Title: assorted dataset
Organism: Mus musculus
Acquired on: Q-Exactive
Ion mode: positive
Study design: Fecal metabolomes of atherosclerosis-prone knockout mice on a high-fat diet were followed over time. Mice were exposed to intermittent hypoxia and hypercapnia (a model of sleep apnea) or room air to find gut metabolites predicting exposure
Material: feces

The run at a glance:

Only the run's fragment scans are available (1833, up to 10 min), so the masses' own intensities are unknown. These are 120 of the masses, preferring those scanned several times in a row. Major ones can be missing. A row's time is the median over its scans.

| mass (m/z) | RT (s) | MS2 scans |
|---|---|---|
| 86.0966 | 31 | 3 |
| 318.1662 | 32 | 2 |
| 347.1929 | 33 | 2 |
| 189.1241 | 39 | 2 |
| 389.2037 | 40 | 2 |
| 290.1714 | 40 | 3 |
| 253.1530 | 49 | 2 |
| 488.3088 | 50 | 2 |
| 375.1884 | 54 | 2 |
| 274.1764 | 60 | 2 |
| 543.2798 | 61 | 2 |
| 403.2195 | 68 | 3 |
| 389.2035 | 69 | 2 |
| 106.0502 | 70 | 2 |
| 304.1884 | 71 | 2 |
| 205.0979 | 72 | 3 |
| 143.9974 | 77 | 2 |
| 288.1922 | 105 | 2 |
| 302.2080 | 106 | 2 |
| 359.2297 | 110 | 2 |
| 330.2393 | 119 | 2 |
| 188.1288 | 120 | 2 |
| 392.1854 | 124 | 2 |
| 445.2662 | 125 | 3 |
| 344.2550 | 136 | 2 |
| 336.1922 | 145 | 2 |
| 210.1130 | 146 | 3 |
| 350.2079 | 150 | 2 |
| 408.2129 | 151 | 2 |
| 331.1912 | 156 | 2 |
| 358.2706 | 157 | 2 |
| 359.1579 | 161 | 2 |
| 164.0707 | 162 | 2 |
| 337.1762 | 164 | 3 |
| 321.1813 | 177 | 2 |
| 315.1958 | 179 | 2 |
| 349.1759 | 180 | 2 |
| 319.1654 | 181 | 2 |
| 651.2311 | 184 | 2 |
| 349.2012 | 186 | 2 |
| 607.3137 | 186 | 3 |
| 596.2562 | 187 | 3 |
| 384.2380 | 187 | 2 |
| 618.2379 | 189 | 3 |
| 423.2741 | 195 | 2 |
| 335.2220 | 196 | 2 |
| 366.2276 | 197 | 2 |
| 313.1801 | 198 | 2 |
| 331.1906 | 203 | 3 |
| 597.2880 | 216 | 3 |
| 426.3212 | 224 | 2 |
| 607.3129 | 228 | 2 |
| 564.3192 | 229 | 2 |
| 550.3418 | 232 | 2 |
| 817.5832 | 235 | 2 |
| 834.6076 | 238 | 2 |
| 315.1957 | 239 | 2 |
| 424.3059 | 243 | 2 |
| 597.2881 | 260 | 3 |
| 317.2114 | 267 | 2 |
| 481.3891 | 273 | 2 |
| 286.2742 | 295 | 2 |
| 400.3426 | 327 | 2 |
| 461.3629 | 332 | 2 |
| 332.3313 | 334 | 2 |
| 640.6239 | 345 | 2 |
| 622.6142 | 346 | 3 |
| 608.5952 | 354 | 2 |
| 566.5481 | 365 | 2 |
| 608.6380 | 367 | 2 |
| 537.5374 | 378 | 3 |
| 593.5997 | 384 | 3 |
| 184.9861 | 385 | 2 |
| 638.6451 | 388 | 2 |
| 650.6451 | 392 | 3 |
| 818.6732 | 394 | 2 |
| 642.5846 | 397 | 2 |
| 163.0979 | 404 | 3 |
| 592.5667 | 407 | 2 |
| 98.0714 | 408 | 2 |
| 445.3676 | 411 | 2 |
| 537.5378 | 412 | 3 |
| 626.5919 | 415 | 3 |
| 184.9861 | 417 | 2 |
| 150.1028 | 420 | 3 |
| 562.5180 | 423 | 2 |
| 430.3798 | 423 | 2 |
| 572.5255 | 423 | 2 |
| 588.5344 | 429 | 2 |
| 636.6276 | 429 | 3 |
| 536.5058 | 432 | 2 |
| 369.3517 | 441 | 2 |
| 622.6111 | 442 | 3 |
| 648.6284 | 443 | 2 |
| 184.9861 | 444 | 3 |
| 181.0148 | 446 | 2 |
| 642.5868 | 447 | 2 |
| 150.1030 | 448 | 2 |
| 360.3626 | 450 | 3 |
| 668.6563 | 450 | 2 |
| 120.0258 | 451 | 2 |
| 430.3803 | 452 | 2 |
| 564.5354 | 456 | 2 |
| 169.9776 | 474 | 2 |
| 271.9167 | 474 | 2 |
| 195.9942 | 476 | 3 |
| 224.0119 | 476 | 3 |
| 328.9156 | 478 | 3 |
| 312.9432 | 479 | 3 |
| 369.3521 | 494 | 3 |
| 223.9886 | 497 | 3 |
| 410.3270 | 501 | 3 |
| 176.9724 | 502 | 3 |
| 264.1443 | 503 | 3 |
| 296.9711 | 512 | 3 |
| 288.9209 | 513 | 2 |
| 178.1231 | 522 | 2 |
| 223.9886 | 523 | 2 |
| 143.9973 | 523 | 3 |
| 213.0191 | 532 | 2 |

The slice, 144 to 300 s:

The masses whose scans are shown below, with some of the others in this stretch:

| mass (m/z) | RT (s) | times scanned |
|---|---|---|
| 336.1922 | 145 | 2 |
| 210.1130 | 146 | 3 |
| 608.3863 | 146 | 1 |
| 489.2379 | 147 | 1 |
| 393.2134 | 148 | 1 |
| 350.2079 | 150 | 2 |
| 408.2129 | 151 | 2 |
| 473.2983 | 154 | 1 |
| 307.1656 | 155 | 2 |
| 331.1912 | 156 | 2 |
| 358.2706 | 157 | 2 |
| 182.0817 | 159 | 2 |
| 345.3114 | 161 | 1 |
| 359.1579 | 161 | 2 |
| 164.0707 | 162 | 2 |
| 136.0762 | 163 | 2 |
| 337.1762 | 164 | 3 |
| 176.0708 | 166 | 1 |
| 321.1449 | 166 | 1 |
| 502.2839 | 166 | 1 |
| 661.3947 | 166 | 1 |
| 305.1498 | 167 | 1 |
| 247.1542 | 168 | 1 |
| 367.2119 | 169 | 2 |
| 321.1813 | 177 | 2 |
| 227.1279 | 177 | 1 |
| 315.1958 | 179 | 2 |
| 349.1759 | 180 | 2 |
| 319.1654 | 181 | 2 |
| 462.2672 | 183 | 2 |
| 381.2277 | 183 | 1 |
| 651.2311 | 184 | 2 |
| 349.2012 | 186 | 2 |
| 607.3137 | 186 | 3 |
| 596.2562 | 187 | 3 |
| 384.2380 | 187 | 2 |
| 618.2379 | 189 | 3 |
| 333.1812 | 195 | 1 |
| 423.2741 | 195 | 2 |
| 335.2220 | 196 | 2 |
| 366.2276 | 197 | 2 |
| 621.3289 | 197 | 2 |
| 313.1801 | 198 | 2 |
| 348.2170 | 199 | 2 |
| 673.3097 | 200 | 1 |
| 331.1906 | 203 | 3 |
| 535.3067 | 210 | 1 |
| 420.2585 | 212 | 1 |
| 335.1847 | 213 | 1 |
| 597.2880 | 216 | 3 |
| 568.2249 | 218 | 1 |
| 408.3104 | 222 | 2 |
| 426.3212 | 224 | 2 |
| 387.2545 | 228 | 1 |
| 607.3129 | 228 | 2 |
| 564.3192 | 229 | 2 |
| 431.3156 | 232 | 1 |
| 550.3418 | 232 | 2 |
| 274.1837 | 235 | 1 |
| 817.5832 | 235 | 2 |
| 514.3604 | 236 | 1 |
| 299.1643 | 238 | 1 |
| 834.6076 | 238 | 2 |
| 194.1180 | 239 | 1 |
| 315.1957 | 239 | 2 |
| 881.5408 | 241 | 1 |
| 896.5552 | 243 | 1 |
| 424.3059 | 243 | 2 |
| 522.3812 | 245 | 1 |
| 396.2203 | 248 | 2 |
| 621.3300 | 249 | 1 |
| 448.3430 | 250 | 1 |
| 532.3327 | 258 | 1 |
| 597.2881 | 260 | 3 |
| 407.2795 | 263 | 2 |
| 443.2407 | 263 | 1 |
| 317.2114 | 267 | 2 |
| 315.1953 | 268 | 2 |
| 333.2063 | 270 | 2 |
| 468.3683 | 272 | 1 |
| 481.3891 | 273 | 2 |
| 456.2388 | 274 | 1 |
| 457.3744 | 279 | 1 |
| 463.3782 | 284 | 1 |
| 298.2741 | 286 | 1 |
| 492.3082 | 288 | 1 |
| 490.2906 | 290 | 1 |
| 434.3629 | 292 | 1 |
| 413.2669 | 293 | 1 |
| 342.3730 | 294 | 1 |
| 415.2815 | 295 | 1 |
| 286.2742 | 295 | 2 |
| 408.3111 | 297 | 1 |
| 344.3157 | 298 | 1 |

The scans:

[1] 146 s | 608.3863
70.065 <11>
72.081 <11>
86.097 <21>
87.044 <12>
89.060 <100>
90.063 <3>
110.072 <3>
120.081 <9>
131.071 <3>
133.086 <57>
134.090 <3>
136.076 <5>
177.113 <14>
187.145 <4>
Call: Composition C26H58NO14+; not identified further. Class: Organooxygen compounds.
Fragment ions:
  177.113 C8H17O4+
  133.086 C6H13O3+
  89.060 C4H9O2+
  87.044 C4H7O2+

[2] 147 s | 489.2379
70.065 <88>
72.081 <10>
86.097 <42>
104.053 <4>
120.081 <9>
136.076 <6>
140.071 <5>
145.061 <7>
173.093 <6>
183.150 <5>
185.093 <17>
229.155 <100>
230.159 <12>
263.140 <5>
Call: Composition C21H37N4O7S+; not identified further.
Fragment ions:
  263.140 C14H19N2O3+
  229.155 C11H21N2O3+
  185.093 C8H13N2O3+
  183.150 C10H19N2O+
  173.093 C7H13N2O3+
  145.061 C5H9N2O3+
  140.071 C7H10NO2+
  136.076 C8H10NO+
  120.081 C8H10N+
  104.053 C4H10NS+
  86.097 C5H12N+
  72.081 C4H10N+
  70.065 C4H8N+

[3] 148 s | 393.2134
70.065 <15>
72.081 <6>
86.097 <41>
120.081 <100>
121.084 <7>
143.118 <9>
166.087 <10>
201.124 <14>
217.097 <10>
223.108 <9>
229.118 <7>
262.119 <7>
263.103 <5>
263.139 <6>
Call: Likely formula C19H28N4O5 ([M+H]+, ion C19H29N4O5+). Class: Polypeptides.
Fragment ions:
  263.139 C14H19N2O3+ (loss of C5H10N2O2)
  263.103 C13H15N2O4+ (loss of C6H14N2O)
  262.119 C13H16N3O3+ (loss of C6H13NO2)
  229.118 C10H17N2O4+ (loss of C9H12N2O)
  223.108 C11H15N2O3+ (loss of C8H14N2O2)
  217.097 C12H13N2O2+ (loss of C7H16N2O3)
  201.124 C9H17N2O3+ (loss of C10H12N2O2)
  166.087 C9H12NO2+
  143.118 C7H15N2O+
  120.081 C8H10N+
  86.097 C5H12N+
  72.081 C4H10N+
  70.065 C4H8N+

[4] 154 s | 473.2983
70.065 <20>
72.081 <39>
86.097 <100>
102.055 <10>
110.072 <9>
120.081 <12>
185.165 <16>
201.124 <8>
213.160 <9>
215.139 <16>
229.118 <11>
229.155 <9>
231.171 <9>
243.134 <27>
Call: Likely formula C22H40N4O7 ([M+H]+, ion C22H41N4O7+).
Fragment ions:
  243.134 C11H19N2O4+
  231.171 C11H23N2O3+
  229.155 C11H21N2O3+
  229.118 C10H17N2O4+
  215.139 C10H19N2O3+
  213.160 C11H21N2O2+
  201.124 C9H17N2O3+
  185.165 C10H21N2O+
  120.081 C8H10N+
  110.072 C5H8N3+
  102.055 C4H8NO2+
  86.097 C5H12N+
  72.081 C4H10N+
  70.065 C4H8N+

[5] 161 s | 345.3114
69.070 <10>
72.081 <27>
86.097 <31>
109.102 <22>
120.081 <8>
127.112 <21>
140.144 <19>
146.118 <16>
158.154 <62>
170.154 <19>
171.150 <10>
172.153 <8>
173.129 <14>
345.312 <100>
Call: Best formula C19H40N2O3 as [M+H]+; not identified further.
Fragment ions:
  345.312 precursor
  173.129 C8H17N2O2+ (loss of C11H24O)
  171.150 C9H19N2O+ (loss of C10H22O2)
  170.154 C10H20NO+ (loss of C9H21NO2)
  158.154 C9H20NO+ (loss of C10H21NO2)
  146.118 C7H16NO2+ (loss of C12H25NO)
  140.144 C9H18N+
  127.112 C8H15O+
  120.081 C8H10N+
  109.102 C8H13+
  86.097 C5H12N+
  72.081 C4H10N+
  69.070 C5H9+

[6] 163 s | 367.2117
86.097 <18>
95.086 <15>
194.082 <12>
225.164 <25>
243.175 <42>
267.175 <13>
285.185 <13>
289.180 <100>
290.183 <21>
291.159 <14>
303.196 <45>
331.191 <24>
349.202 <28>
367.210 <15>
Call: Precursor ion composition C20H31O6+; no structure assigned.
Fragment ions:
  367.210 precursor
  349.202 C20H29O5+ (loss of H2O)
  331.191 C20H27O4+ (loss of 2 H2O)
  303.196 C19H27O3+ (loss of CH2O2 + H2O)
  291.159 C17H23O4+ (loss of C3H8O2)
  289.180 C18H25O3+ (loss of C2H6O3)
  285.185 C19H25O2+
  267.175 C19H23O+
  243.175 C17H23O+ (loss of C3H8O5)
  225.164 C17H21+
  95.086 C7H11+

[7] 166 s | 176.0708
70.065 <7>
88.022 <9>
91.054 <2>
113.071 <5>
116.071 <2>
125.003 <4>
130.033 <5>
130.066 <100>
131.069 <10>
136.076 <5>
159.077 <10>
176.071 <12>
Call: Likely formula C10H9NO2 ([M+H]+, ion C10H10NO2+). Class: Indoles and derivatives.
Fragment ions:
  176.071 precursor
  130.066 C9H8N+ (loss of CH2O2)
Possible structures for C10H9NO2 [M+H]+ (probability):
  Indole-3-acetic acid, O=C(O)Cc1c[nH]c2ccccc12: 0.37
  none of these: 0.63

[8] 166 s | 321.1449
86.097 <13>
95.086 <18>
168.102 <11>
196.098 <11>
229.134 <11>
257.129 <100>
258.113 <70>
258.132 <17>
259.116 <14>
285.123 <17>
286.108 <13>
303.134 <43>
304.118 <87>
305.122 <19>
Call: Composition C16H21N2O5+; not identified further.
Fragment ions:
  304.118 C16H18NO5+ (loss of NH3)
  303.134 C16H19N2O4+ (loss of H2O)
  286.108 C16H16NO4+ (loss of H2O + NH3)
  285.123 C16H17N2O3+ (loss of 2 H2O)
  258.113 C15H16NO3+ (loss of CH5NO2)
  257.129 C15H17N2O2+ (loss of CH2O2 + H2O)
  229.134 C14H17N2O+ (loss of C2H4O4)
  196.098 C10H14NO3+ (loss of C6H7NO2)
  168.102 C9H14NO2+ (loss of C7H7NO3)
  95.086 C7H11+
  86.097 C5H12N+

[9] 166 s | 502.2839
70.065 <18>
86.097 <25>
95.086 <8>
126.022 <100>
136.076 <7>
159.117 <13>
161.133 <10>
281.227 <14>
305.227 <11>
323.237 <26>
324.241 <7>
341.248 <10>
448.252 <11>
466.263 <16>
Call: Likely formula C25H43NO7S ([M+H]+, ion C25H44NO7S+). Class: Steroids and steroid derivatives.
Fragment ions:
  466.263 C25H40NO5S+ (loss of 2 H2O)
  448.252 C25H38NO4S+ (loss of 3 H2O)
  341.248 C23H33O2+
  323.237 C23H31O+
  305.227 C23H29+
  161.133 C12H17+
  159.117 C12H15+
  136.076 C8H10NO+
  126.022 C2H8NO3S+
  95.086 C7H11+
  86.097 C5H12N+
  70.065 C4H8N+
Possible structures for C25H43NO7S [M+H]+ (probability):
  CC(CC(=O)NCCS(=O)(=O)O)C1CCC2C3C(O)C(O)C4CC(O)CCC4(C)C3CCC12C (in silico): 0.13
  CC(CC(=O)NCCS(=O)(=O)O)C1CCC2C3C(O)CC4CC(O)CCC4(C)C3CC(O)C12C: 0.06
  CC12CCC(O)CC1CC(O)C1C2CCC2(C)C(C(CO)CC(=O)NCCS(=O)(=O)O)CCC12 (in silico): 0.03
  none of these: 0.78

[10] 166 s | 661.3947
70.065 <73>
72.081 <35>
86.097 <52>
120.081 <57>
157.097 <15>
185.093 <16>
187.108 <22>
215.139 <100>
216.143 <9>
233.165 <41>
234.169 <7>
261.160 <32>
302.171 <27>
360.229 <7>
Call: Likely formula C33H52N6O8 ([M+H]+, ion C33H53N6O8+). Class: Polypeptides.
Fragment ions:
  360.229 C20H30N3O3+
  302.171 C13H24N3O5+
  261.160 C15H21N2O2+
  233.165 C14H21N2O+
  215.139 C10H19N2O3+
  187.108 C8H15N2O3+
  185.093 C8H13N2O3+
  157.097 C7H13N2O2+
  120.081 C8H10N+
  86.097 C5H12N+
  72.081 C4H10N+
  70.065 C4H8N+
Possible structures for C33H52N6O8 [M+H]+ (probability):
  CC(C)CC(NC(=O)C(N)Cc1ccccc1)C(=O)NC(C(=O)NC(CO)C(=O)N1CCCC1C(=O)NC(C(=O)O)C(C)C)C(C)C (in silico): 0.14
  none of these: 0.86

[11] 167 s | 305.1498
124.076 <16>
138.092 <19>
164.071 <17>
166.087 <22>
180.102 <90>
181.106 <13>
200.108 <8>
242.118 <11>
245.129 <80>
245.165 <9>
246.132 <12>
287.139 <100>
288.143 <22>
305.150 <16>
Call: Likely formula C16H20N2O4 ([M+H]+, ion C16H21N2O4+).
Fragment ions:
  305.150 precursor
  287.139 C16H19N2O3+ (loss of H2O)
  245.129 C14H17N2O2+ (loss of C2H4O2)
  242.118 C15H16NO2+ (loss of CH5NO2)
  200.108 C13H14NO+ (loss of C3H7NO3)
  180.102 C10H14NO2+ (loss of C6H7NO2)
  166.087 C9H12NO2+ (loss of C7H9NO2)
  164.071 C9H10NO2+ (loss of C7H11NO2)
  138.092 C8H12NO+ (loss of C8H9NO3)
  124.076 C7H10NO+ (loss of C9H11NO3)
Possible structures for C16H20N2O4 [M+H]+ (probability):
  CCC1=C(C=C2NC(=O)C(CCC(=O)O)=C2C)NC(=O)C1C: 0.06
  CCC1C(=O)NC(C=C2NC(=O)C(CCC(=O)O)=C2C)=C1C: 0.04
  none of these: 0.90

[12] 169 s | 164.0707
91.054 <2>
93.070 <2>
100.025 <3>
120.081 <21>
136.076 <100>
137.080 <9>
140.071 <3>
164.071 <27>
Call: Composition C9H10NO2+; not identified further.
Fragment ions:
  164.071 precursor
  136.076 C8H10NO+ (loss of CO)
  120.081 C8H10N+ (loss of CO2)

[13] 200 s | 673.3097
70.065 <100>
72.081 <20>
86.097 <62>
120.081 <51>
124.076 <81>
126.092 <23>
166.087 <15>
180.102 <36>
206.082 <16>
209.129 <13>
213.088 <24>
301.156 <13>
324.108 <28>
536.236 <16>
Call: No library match. Formula: undetermined. Fragments with one fitting formula: 126.092 C7H12NO+, 124.076 C7H10NO+, 120.081 C8H10N+, 86.097 C5H12N+, 72.081 C4H10N+, 70.065 C4H8N+.

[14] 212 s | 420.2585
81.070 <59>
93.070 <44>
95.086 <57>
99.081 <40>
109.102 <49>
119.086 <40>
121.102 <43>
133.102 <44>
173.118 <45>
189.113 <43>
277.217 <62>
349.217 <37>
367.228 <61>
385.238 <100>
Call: Tentative composition C20H38NO8+. This scan alone may not settle the call.
Fragment ions:
  277.217 C18H29O2+
  189.113 C9H17O4+
  173.118 C9H17O3+
  133.102 C10H13+
  121.102 C9H13+
  119.086 C9H11+
  109.102 C8H13+
  99.081 C6H11O+
  95.086 C7H11+
  93.070 C7H9+
  81.070 C6H9+
Possible structures for C20H34O8 [M+NH4]+ (probability):
  5S-HETE di-endoperoxide, CCCCCC(O)CCC1OOC(C=CC(O)CCCC(=O)O)C2CC1OO2: 0.11
  none of these: 0.89

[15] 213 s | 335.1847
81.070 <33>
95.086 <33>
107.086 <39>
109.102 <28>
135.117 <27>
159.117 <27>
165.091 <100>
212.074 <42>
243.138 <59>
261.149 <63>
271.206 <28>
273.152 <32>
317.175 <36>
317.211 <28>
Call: Tentative composition C19H27O5+.
Fragment ions:
  317.175 C19H25O4+ (loss of H2O)
  261.149 C16H21O3+ (loss of C3H6O2)
  243.138 C16H19O2+ (loss of C3H8O3)
  165.091 C10H13O2+ (loss of C9H14O3)
  159.117 C12H15+ (loss of C7H12O5)
  135.117 C10H15+
  109.102 C8H13+
  107.086 C8H11+
  95.086 C7H11+
  81.070 C6H9+

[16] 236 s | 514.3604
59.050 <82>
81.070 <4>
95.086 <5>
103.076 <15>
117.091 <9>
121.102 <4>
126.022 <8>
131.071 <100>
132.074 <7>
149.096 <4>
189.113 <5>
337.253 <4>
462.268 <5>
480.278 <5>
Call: Likely formula C24H48O10 ([M+NH4]+, ion C24H52NO10+).
Fragment ions:
  189.113 C9H17O4+
  131.071 C6H11O3+
  117.091 C6H13O2+
  103.076 C5H11O2+
  95.086 C7H11+
  59.050 C3H7O+
Possible structures for C24H48O10 [M+NH4]+ (probability):
  CC(O)COC(C)COC(C)COC(C)COC(C)COC(C)COC(C)COC(C)C(=O)O (in silico): 0.16
  CC(O)COC(C)COC(C)COC(C)C(=O)OC(C)COC(C)COC(C)COC(C)CO: 0.08
  CC(O)COC(C)COC(C)COC(C)COC(C)COC(C)COC(C)COCCC(=O)O: 0.04
  none of these: 0.72

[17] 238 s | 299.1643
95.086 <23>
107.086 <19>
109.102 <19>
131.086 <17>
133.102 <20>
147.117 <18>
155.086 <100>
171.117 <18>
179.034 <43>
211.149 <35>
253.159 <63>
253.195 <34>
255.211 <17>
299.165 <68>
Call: Composition C19H23O3+; not identified further.
Fragment ions:
  299.165 precursor
  253.159 C18H21O+ (loss of CH2O2)
  211.149 C16H19+ (loss of C3H4O3)
  171.117 C13H15+ (loss of C6H8O3)
  155.086 C12H11+ (loss of C7H12O3)
  147.117 C11H15+ (loss of C8H8O3)
  133.102 C10H13+ (loss of C9H10O3)
  131.086 C10H11+ (loss of C9H12O3)
  109.102 C8H13+ (loss of C11H10O3)
  107.086 C8H11+ (loss of C11H12O3)
  95.086 C7H11+

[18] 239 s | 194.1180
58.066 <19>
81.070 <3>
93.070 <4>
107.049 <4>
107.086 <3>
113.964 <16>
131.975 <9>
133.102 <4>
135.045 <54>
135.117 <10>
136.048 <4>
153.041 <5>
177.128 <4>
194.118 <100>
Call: Composition C11H16NO2+; not identified further.
Fragment ions:
  194.118 precursor
  135.117 C10H15+ (loss of CHNO2)
  135.045 C8H7O2+ (loss of C3H9N)
  133.102 C10H13+ (loss of CH3NO2)
  107.086 C8H11+ (loss of C3H5NO2)
  107.049 C7H7O+ (loss of C4H9NO)
  93.070 C7H9+ (loss of C4H7NO2)
  81.070 C6H9+ (loss of C5H7NO2)
  58.066 C3H8N+ (loss of C8H8O2)

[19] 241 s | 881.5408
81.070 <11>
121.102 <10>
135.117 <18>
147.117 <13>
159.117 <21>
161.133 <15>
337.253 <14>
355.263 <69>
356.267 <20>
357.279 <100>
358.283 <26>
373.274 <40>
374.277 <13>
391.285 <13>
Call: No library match. Formula: undetermined. Fragments with one fitting formula: 161.133 C12H17+, 159.117 C12H15+, 147.117 C11H15+, 135.117 C10H15+, 121.102 C9H13+, 81.070 C6H9+.

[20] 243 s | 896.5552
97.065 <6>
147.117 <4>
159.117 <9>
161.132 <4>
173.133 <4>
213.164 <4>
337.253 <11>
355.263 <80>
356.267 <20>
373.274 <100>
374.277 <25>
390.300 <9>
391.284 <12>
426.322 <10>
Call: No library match. Formula: undetermined. Fragments with one fitting formula: 159.117 C12H15+, 97.065 C6H9O+.

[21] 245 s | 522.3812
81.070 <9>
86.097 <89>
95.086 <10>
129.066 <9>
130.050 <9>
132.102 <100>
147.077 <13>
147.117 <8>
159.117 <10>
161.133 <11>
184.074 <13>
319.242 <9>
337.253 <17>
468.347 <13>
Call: Likely formula C30H51NO6 ([M+H]+, ion C30H52NO6+). Class: Steroids and steroid derivatives.
Fragment ions:
  468.347 C30H46NO3+ (loss of 3 H2O)
  161.133 C12H17+
  159.117 C12H15+
  147.117 C11H15+
  132.102 C6H14NO2+
  130.050 C5H8NO3+
  95.086 C7H11+
  86.097 C5H12N+
  81.070 C6H9+
Possible structures for C30H51NO6 [M+H]+ (probability):
  CC(C)CC(NC(=O)CCC(C)C1CCC2C3C(O)C(O)C4CC(O)CCC4(C)C3CCC12C)C(=O)O (in silico): 0.20
  Ile/Leu-gMCA, CCC(C)C(NC(=O)CCC(C)C1CCC2C3C(O)C(O)C4CC(O)CCC4(C)C3CCC12C)C(=O)O (in silico): 0.03
  none of these: 0.77

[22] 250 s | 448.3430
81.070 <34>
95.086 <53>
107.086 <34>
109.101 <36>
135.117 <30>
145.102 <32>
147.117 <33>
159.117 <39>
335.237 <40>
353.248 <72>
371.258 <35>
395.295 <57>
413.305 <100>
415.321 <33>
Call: Composition C27H46NO4+; not identified further. Class: Steroids and steroid derivatives.
Fragment ions:
  413.305 C27H41O3+ (loss of H2O + NH3)
  395.295 C27H39O2+ (loss of 2 H2O + NH3)
  371.258 C24H35O3+
  353.248 C24H33O2+
  335.237 C24H31O+
  159.117 C12H15+
  147.117 C11H15+
  145.102 C11H13+
  135.117 C10H15+
  109.101 C8H13+
  107.086 C8H11+
  95.086 C7H11+
  81.070 C6H9+

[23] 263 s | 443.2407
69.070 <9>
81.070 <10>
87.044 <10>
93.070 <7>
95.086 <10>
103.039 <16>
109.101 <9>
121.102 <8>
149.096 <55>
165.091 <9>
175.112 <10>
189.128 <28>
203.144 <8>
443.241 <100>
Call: Tentative composition C24H36NaO6+.
Fragment ions:
  443.241 precursor
  203.144 C14H19O+
  189.128 C13H17O+
  175.112 C12H15O+
  165.091 C10H13O2+
  149.096 C10H13O+
  121.102 C9H13+
  109.101 C8H13+
  103.039 C4H7O3+
  95.086 C7H11+
  93.070 C7H9+
  87.044 C4H7O2+
  81.070 C6H9+
  69.070 C5H9+

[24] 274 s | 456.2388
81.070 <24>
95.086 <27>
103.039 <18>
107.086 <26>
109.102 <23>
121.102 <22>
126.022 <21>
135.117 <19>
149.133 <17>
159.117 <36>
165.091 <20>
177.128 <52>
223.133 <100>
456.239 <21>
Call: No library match. Candidate ion formulas, none certain: C26H34NO6+ 0.79. Under C26H34NO6+: fragments: 223.133 C13H19O3+, 177.128 C12H17O+, 165.091 C10H13O2+, 159.117 C12H15+, 149.133 C11H17+, 135.117 C10H15+, 121.102 C9H13+, 109.102 C8H13+, 107.086 C8H11+, 103.039 C4H7O3+, 95.086 C7H11+, 81.070 C6H9+.

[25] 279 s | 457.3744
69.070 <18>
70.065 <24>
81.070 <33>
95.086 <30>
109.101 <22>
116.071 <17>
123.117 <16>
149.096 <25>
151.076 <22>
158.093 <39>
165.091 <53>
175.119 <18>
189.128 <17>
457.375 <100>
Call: Tentative composition C24H49N4O4+. Class: Carboxylic acids and derivatives.
Fragment ions:
  457.375 precursor
  189.128 C13H17O+
  175.119 C6H15N4O2+
  165.091 C10H13O2+
  158.093 C6H12N3O2+
  151.076 C9H11O2+
  149.096 C10H13O+
  123.117 C9H15+
  116.071 C5H10NO2+
  109.101 C8H13+
  95.086 C7H11+
  81.070 C6H9+
  70.065 C4H8N+
  69.070 C5H9+

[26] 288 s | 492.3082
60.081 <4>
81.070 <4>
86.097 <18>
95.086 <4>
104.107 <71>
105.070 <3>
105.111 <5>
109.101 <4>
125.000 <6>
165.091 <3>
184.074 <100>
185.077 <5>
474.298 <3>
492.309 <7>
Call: lysophosphatidylcholine; LPC 16:2; C24H46NO7P; [M+H]+.
Fragment ions:
  492.309 precursor
  184.074 C5H15NO4P+
  125.000 C2H6O4P+
  104.107 C5H14NO+
  86.097 C5H12N+
  60.081 C3H10N+

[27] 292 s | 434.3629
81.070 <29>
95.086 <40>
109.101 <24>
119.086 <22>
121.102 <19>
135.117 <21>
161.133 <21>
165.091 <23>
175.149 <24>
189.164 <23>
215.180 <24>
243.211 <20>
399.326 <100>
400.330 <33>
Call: Composition C27H48NO3+; not identified further. Class: Steroids and steroid derivatives.
Fragment ions:
  399.326 C27H43O2+ (loss of H2O + NH3)
  243.211 C18H27+ (loss of C9H21NO3)
  215.180 C16H23+
  189.164 C14H21+
  175.149 C13H19+
  165.091 C10H13O2+
  161.133 C12H17+
  135.117 C10H15+
  121.102 C9H13+
  119.086 C9H11+
  109.101 C8H13+
  95.086 C7H11+
  81.070 C6H9+

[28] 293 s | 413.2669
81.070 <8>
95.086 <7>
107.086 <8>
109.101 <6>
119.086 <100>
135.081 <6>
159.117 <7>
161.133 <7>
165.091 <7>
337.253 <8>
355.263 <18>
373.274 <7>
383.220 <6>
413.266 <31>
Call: Likely formula C24H38O4 ([M+Na]+, ion C24H38NaO4+).
Fragment ions:
  413.266 precursor
  383.220 C22H32NaO4+ (loss of C2H6)
  355.263 C24H35O2+
  337.253 C24H33O+
  165.091 C10H13O2+
  161.133 C12H17+
  159.117 C12H15+
  135.081 C9H11O+
  119.086 C9H11+
  109.101 C8H13+
  107.086 C8H11+
  95.086 C7H11+
  81.070 C6H9+
Possible structures for C24H38O4 [M+Na]+ (probability):
  Apocholic acid, CC(CCC(=O)O)C1CCC2=C3CCC4CC(O)CCC4(C)C3CC(O)C21C: 0.25
  6beta-Hydroxy-3-oxo-5beta-cholan-24-oic Acid, CC(CCC(=O)O)C1CCC2C3CC(O)C4CC(=O)CCC4(C)C3CCC12C: 0.06
  3a,7k-chenodeoxy-cholic-acid, CC(CCC(=O)O)C1CCC2C3C(=O)CC4CC(O)CCC4(C)C3CCC12C: 0.06
  none of these: 0.63

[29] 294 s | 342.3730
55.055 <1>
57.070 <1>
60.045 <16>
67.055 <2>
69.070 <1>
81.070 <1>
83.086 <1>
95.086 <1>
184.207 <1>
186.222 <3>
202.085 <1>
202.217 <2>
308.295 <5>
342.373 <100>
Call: Likely formula C22H48NO ([M]+, ion C22H48NO+).
Fragment ions:
  342.373 precursor
  202.217 C12H28NO+ (loss of C10H20)
  186.222 C12H28N+ (loss of C10H20O)
  184.207 C12H26N+ (loss of C10H22O)
  95.086 C7H11+
  83.086 C6H11+
  81.070 C6H9+
  69.070 C5H9+
  67.055 C5H7+
  60.045 C2H6NO+
  57.070 C4H9+
  55.055 C4H7+
Possible structures for C22H48NO [M]+ (probability):
  CCCCCCCCCC[N+](C)(C)CCCCCCCCCCO (in silico): 0.19
  none of these: 0.81

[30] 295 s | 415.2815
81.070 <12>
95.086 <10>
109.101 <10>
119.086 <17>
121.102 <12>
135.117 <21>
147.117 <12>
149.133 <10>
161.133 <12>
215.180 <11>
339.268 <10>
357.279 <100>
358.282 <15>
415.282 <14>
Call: Composition C24H40NaO4+; not identified further. Class: Steroids and steroid derivatives.
Fragment ions:
  415.282 precursor
  357.279 C24H37O2+
  339.268 C24H35O+
  215.180 C16H23+
  161.133 C12H17+
  149.133 C11H17+
  147.117 C11H15+
  135.117 C10H15+
  121.102 C9H13+
  119.086 C9H11+
  109.101 C8H13+
  95.086 C7H11+
  81.070 C6H9+

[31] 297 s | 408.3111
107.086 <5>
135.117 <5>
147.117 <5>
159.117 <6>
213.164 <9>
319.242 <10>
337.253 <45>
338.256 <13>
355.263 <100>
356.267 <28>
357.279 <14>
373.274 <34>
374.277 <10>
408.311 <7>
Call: Appears at about the same time as scan 28, and the two masses fit one molecule, C24H38O4, as [M+Na]+ there and [M+NH4]+ here. [M+NH4]+ of C24H38O4; a weak lead is 7alpha-hydroxy-3-oxo-5beta-cholan-24-oate, CC(CCC(=O)O)C1CCC2C3C(O)CC4CC(=O)CCC4(C)C3CCC12C or something close to it. Class: Steroids and steroid derivatives.
Fragment ions:
  408.311 precursor
  373.274 C24H37O3+ (loss of H2O + NH3)
  355.263 C24H35O2+ (loss of 2 H2O + NH3)
  337.253 C24H33O+
  319.242 C24H31+
  213.164 C16H21+
  159.117 C12H15+
  147.117 C11H15+
  135.117 C10H15+
  107.086 C8H11+

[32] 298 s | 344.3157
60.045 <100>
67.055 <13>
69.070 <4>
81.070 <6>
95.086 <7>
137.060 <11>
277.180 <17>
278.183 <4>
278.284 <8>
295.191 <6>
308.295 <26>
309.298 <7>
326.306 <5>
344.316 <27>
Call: Likely formula C20H41NO3 ([M+H]+, ion C20H42NO3+).
Fragment ions:
  344.316 precursor
  326.306 C20H40NO2+ (loss of H2O)
  308.295 C20H38NO+ (loss of 2 H2O)
  278.284 C19H36N+
  95.086 C7H11+
  81.070 C6H9+
  69.070 C5H9+
  67.055 C5H7+
  60.045 C2H6NO+

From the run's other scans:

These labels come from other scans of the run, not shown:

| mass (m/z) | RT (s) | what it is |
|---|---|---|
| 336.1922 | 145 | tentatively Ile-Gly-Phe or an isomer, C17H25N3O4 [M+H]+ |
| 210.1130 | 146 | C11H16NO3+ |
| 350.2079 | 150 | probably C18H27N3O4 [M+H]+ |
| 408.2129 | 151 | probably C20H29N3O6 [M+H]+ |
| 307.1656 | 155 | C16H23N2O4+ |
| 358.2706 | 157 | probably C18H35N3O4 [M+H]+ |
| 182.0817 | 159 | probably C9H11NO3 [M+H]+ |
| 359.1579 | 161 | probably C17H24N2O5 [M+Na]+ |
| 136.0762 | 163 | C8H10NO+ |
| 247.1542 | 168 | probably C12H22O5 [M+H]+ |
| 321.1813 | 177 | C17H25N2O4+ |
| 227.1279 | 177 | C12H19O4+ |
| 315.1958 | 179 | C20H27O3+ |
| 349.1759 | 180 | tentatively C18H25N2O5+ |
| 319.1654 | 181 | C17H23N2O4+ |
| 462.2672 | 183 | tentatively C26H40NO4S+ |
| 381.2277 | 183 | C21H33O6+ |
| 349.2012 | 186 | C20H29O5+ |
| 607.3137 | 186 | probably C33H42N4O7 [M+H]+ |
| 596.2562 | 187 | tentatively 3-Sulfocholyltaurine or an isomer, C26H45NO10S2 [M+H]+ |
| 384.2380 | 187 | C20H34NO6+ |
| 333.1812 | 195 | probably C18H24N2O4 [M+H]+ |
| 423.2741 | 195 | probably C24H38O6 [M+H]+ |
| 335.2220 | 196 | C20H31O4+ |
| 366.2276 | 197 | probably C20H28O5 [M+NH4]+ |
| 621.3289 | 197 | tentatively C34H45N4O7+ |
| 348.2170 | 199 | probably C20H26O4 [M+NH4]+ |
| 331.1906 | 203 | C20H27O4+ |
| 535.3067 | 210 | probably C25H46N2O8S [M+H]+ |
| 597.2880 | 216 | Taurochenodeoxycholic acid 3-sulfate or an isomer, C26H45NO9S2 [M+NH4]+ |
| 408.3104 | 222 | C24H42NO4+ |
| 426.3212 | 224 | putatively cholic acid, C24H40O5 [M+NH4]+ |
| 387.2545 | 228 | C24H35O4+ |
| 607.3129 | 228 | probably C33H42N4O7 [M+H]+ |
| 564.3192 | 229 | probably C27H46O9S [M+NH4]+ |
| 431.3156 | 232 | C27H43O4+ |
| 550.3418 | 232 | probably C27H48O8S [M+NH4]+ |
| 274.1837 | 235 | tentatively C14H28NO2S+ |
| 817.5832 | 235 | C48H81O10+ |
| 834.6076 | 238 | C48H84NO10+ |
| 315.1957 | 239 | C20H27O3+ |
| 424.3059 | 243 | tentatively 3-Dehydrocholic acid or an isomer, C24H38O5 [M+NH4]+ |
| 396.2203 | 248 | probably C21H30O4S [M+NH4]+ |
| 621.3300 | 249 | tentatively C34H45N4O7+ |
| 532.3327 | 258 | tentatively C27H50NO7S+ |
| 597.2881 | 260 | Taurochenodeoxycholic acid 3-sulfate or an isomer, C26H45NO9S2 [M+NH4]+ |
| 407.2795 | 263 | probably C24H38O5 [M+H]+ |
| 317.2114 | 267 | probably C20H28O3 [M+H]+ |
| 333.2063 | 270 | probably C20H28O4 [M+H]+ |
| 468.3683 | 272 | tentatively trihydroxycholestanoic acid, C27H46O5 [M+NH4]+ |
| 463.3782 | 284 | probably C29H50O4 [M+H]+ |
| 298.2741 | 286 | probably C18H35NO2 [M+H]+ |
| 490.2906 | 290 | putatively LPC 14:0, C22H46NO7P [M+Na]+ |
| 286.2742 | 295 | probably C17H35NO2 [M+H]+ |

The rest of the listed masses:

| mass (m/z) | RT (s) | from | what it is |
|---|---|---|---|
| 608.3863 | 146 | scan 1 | C26H58NO14+ |
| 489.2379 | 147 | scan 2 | C21H37N4O7S+ |
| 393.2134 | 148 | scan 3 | probably C19H28N4O5 [M+H]+ |
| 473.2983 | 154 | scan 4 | probably C22H40N4O7 [M+H]+ |
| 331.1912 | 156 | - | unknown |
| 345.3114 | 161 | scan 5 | probably C19H40N2O3 [M+H]+ |
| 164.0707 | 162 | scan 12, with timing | probably [M+H-H2O]+ of the molecule that gives 182.0817 (C9H11NO3) |
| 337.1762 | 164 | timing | probably [M+H]+ of the molecule that gives 359.1579 (C17H24N2O5) |
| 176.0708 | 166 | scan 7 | probably C10H9NO2 [M+H]+ |
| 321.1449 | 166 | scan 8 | C16H21N2O5+ |
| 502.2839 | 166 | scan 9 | probably C25H43NO7S [M+H]+ |
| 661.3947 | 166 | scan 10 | probably C33H52N6O8 [M+H]+ |
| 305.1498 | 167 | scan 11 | probably C16H20N2O4 [M+H]+ |
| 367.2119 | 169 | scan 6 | C20H31O6+ |
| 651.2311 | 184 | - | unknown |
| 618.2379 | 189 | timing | probably [M+Na]+ of the molecule that gives 596.2562 (tentatively 3-Sulfocholyltaurine or an isomer) |
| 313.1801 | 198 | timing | probably [M+H-2H2O]+ of the molecule that gives 366.2276 (C20H28O5) |
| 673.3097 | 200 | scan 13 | unknown |
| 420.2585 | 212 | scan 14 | tentatively C20H38NO8+ |
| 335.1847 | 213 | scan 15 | tentatively C19H27O5+ |
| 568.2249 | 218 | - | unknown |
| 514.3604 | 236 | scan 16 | probably C24H48O10 [M+NH4]+ |
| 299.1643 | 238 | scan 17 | C19H23O3+ |
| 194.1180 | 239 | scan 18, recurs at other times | C11H16NO2+ (perhaps background, or a peak's tail) |
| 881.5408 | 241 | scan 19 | unknown |
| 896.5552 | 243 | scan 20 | unknown |
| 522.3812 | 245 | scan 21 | probably C30H51NO6 [M+H]+ |
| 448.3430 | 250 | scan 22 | C27H46NO4+ |
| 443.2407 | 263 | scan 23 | tentatively C24H36NaO6+ |
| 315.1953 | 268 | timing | probably [M+H-H2O]+ of the molecule that gives 333.2063 (C20H28O4) |
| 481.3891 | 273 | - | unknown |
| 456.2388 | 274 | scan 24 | unknown |
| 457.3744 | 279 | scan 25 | tentatively C24H49N4O4+ |
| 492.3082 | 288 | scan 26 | LPC 16:2, C24H46NO7P [M+H]+ |
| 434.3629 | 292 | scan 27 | C27H48NO3+ |
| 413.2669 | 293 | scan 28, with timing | probably [M+Na]+ of the molecule that gives 408.3111 (tentatively 7alpha-hydroxy-3-oxo-5beta-cholan-24-oate or an isomer) |
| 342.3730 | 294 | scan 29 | probably C22H48NO [M]+ |
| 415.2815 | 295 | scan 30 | C24H40NaO4+ |
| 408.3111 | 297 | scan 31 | tentatively 7alpha-hydroxy-3-oxo-5beta-cholan-24-oate or an isomer, C24H38O4 [M+NH4]+ |
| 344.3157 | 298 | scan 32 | probably C20H41NO3 [M+H]+ |

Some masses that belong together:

- At 159 s, 2 masses probably come from one molecule, C9H11NO3: 182.0817 [M+H]+ and 164.0707 [M+H-H2O]+.
- At 161 s, 2 masses probably come from one molecule, C17H24N2O5: 359.1579 [M+Na]+ and 337.1762 [M+H]+.
- At 187 s, 2 masses probably come from one molecule, tentatively 3-Sulfocholyltaurine or an isomer (C26H45NO10S2): 596.2562 [M+H]+ and 618.2379 [M+Na]+.
- At 197 s, 2 masses probably come from one molecule, C20H28O5: 366.2276 [M+NH4]+ and 313.1801 [M+H-2H2O]+.
- At 270 s, 2 masses probably come from one molecule, C20H28O4: 333.2063 [M+H]+ and 315.1953 [M+H-H2O]+.
- At 297 s, 2 masses probably come from one molecule, tentatively 7alpha-hydroxy-3-oxo-5beta-cholan-24-oate or an isomer (C24H38O4): 408.3111 [M+NH4]+ and 413.2669 [M+Na]+.